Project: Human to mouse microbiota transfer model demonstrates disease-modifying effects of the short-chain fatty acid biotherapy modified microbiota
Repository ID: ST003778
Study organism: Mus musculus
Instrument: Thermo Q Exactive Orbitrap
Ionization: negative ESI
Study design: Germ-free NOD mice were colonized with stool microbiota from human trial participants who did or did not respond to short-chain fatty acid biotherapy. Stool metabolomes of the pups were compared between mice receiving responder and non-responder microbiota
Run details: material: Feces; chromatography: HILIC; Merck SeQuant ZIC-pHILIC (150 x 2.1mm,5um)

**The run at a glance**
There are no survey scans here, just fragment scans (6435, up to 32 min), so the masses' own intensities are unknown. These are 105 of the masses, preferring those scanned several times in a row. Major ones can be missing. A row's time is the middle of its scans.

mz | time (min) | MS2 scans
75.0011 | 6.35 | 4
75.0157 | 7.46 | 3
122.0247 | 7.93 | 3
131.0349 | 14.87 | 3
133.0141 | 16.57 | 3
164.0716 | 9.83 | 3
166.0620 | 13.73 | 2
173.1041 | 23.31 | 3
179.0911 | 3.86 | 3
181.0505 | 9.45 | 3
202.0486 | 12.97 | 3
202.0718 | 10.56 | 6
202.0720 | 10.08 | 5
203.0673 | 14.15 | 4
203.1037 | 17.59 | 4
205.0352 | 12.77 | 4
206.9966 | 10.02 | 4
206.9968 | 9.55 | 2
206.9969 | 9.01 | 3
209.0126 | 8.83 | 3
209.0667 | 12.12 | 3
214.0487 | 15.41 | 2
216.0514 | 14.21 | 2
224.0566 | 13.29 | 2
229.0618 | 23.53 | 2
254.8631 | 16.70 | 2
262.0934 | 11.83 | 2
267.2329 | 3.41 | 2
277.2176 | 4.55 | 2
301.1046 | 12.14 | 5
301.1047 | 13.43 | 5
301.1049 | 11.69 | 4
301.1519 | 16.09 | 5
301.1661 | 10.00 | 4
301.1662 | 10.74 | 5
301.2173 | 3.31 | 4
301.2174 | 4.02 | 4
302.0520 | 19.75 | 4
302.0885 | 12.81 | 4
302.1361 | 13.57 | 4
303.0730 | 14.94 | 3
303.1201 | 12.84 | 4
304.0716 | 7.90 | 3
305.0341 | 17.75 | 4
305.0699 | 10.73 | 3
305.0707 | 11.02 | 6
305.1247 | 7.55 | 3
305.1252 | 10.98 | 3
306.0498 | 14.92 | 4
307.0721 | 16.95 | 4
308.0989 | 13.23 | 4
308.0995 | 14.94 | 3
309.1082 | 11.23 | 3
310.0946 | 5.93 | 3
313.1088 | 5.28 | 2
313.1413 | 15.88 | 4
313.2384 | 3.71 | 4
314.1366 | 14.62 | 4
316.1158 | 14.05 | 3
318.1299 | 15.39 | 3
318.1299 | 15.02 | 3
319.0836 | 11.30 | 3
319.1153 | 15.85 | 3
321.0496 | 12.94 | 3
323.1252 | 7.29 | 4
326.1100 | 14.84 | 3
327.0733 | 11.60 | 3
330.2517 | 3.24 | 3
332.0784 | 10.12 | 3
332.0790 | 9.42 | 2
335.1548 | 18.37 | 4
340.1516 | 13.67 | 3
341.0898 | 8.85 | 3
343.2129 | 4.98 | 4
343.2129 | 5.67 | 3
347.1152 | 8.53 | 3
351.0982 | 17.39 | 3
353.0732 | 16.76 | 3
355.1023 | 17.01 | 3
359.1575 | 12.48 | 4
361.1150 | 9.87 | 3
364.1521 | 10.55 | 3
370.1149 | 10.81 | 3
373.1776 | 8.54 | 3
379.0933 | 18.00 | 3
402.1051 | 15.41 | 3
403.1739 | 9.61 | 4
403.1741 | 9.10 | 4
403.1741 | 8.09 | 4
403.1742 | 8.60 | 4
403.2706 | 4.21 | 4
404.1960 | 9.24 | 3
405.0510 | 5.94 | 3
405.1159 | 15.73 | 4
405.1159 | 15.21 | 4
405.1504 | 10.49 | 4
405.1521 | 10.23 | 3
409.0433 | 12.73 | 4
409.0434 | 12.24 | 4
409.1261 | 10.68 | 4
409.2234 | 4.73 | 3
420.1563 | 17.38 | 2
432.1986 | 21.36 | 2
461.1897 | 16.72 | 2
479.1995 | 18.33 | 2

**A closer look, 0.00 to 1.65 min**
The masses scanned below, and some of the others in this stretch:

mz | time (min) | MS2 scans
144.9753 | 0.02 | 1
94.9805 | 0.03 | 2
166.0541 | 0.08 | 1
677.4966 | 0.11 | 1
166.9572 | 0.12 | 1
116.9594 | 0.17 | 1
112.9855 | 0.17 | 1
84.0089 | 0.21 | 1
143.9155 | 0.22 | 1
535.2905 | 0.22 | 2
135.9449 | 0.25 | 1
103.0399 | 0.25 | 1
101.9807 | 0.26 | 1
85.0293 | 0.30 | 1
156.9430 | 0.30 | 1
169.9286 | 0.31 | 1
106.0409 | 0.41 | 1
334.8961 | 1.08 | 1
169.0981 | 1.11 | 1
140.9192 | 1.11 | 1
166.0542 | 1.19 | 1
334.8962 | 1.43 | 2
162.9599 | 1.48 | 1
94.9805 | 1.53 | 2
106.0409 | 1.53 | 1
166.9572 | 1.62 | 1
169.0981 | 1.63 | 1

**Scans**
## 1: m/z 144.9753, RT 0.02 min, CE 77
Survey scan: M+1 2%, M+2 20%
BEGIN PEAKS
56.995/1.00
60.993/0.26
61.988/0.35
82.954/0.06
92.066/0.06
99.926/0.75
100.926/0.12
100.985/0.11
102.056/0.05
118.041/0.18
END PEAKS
Mass differences fit CO2 to 100.985.

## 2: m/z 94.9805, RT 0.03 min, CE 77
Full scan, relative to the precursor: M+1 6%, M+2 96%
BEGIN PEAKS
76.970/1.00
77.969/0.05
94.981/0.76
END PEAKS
Likely inorganic or metal-containing ion. A better scan would help confirm this.

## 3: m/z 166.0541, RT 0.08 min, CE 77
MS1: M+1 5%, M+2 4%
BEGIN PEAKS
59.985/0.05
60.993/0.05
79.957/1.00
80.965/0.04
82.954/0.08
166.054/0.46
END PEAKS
Candidate ion formulas, none certain: C5H12NO3S- 0.88. If right, neutral C5H13NO3S, [M-H]-. Under C5H12NO3S-: peaks explained: 80.965 HO3S-, 60.993 CHO3-.

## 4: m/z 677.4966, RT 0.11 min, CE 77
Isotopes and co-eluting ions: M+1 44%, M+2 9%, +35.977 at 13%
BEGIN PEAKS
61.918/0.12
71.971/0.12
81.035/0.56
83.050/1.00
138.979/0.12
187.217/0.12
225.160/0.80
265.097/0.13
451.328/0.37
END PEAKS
Tentative composition C36H65N6O6-.
Peak assignments:
81.035 = C5H5O-
83.050 = C5H7O-
187.217 = C11H27N2-
225.160 = C12H21N2O2-
265.097 = C16H13N2O2-
451.328 = C24H43N4O4-

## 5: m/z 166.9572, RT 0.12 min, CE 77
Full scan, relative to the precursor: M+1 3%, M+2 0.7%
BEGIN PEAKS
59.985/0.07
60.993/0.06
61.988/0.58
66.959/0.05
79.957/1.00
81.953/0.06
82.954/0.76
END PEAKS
Likely inorganic or metal-containing ion.

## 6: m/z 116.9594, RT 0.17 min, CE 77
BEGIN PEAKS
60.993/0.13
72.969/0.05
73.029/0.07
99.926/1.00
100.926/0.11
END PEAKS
Likely inorganic or metal-containing ion. The spectrum may be mixed.

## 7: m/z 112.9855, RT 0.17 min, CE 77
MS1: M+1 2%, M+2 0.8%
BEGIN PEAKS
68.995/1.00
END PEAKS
Tentatively Trifluoroacetic acid, O=C(O)C(F)(F)F (C2HF3O2, [M-H]-). Class: Carboxylic acids and derivatives.
Ranked candidates for C2HF3O2 [M-H]-:
Trifluoroacetic acid, O=C(O)C(F)(F)F (0.60)
2,2-difluoro-2-hydroxyacetyl fluoride, O=C(F)C(O)(F)F (0.10)
3,3,4-trifluorodioxetane, FC1OOC1(F)F (0.04)
other (0.26)
Peak assignments:
68.995 = CF3-

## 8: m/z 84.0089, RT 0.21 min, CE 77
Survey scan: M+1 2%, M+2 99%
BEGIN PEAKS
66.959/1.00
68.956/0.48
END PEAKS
Tentative composition C3H2NO2-.

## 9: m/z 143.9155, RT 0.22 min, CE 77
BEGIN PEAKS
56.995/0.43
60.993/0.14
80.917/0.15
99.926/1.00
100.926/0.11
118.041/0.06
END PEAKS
Mass differences fit CO2 to 99.926.

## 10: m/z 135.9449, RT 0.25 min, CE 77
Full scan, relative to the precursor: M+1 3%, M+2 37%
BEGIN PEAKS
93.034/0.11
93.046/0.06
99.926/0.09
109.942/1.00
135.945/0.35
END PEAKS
Likely inorganic or metal-containing ion.

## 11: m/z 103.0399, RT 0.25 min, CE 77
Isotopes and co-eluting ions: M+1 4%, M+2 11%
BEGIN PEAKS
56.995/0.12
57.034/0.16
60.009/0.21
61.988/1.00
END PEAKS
Ion formula C4H7O3-; adduct and structure open. Some main peaks are unassigned, so the spectrum may be mixed.

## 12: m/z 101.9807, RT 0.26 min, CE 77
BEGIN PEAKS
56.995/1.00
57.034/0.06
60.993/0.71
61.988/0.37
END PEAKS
Reads as salt cluster ion (HNO4Na-).

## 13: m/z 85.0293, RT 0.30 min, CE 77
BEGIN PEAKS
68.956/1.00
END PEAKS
Likely formula C4H6O2 ([M-H]-, ion C4H5O2-). The spectrum may be mixed.

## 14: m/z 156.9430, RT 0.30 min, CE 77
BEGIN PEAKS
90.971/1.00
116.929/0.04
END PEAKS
Likely inorganic or metal-containing ion. The spectrum may be mixed.

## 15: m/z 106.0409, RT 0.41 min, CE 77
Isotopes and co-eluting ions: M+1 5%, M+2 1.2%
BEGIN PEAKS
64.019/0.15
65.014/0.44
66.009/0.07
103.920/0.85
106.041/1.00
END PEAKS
Likely formula C5H5N3 ([M-H]-, ion C5H4N3-).

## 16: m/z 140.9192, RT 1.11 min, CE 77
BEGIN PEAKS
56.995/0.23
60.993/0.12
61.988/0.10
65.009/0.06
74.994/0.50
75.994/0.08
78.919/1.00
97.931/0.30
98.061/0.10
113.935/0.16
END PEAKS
Tentatively bromomethanetriol, OC(O)(O)Br (CH3BrO3, [M-H]-). Some main peaks are unassigned, so the spectrum may be mixed. The spectrum may be mixed.

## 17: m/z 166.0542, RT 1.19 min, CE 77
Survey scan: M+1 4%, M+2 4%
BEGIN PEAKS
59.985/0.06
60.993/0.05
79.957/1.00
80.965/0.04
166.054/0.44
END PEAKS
Candidate ion formulas, none certain: C5H12NO3S- 0.89. If right, neutral C5H13NO3S, [M-H]-. Under C5H12NO3S-: fragment formulas: 80.965 HO3S-, 60.993 CHO3-.

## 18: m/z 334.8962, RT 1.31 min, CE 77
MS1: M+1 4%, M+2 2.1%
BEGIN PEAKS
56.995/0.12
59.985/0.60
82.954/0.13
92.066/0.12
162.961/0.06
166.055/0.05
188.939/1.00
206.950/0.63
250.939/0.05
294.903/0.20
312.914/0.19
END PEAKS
Likely inorganic or metal-containing ion.

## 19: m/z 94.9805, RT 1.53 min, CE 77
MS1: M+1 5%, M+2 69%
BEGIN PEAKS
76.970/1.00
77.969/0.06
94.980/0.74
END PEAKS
Likely inorganic or metal-containing ion. A better scan would help confirm this.

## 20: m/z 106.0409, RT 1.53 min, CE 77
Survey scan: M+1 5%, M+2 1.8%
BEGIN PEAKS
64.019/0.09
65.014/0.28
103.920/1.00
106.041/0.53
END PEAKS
Likely formula C5H5N3 ([M-H]-, ion C5H4N3-). Some main peaks are unassigned, so the spectrum may be mixed.

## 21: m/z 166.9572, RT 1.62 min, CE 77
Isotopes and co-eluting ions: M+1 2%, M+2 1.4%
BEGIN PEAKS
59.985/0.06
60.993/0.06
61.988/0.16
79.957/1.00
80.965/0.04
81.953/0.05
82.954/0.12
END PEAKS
Likely inorganic or metal-containing ion.

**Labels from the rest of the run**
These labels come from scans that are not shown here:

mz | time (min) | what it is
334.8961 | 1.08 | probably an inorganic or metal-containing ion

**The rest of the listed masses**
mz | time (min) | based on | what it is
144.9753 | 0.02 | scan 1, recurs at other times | no label (perhaps background, or a peak's tail)
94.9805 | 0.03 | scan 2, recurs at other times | probably an inorganic or metal-containing ion (perhaps background, or a peak's tail)
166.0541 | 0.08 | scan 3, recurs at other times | no label (perhaps background, or a peak's tail)
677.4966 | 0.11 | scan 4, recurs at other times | tentatively C36H65N6O6- (perhaps background, or a peak's tail)
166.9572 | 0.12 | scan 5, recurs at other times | probably an inorganic or metal-containing ion (perhaps background, or a peak's tail)
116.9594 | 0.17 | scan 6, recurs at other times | probably an inorganic or metal-containing ion (perhaps background, or a peak's tail)
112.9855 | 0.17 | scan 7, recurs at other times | tentatively Trifluoroacetic acid, C2HF3O2 [M-H]-, usually a lab contaminant (perhaps background, or a peak's tail)
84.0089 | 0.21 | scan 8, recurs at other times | tentatively C3H2NO2- (perhaps background, or a peak's tail)
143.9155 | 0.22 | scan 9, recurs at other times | no label (perhaps background, or a peak's tail)
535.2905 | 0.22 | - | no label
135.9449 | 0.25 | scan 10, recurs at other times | probably an inorganic or metal-containing ion (perhaps background, or a peak's tail)
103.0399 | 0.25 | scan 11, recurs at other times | probably C4H7O3- (the spectrum may be mixed) (perhaps background, or a peak's tail)
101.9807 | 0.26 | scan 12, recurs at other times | probably a salt cluster ion (perhaps background, or a peak's tail)
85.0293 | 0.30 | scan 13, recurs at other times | probably C4H6O2 [M-H]- (the spectrum may be mixed) (perhaps background, or a peak's tail)
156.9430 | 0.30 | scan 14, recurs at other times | probably an inorganic or metal-containing ion (perhaps background, or a peak's tail)
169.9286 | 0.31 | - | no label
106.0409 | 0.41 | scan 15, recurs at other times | probably C5H5N3 [M-H]- (perhaps background, or a peak's tail)
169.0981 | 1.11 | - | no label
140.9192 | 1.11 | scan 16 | tentatively bromomethanetriol, CH3BrO3 [M-H]- (the spectrum may be mixed)
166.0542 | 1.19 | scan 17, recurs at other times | no label (perhaps background, or a peak's tail)
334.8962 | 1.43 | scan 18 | probably an inorganic or metal-containing ion
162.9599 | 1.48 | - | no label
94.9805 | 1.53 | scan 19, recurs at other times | probably an inorganic or metal-containing ion (perhaps background, or a peak's tail)
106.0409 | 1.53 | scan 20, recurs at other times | probably C5H5N3 [M-H]- (the spectrum may be mixed) (perhaps background, or a peak's tail)
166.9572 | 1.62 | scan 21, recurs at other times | probably an inorganic or metal-containing ion (perhaps background, or a peak's tail)
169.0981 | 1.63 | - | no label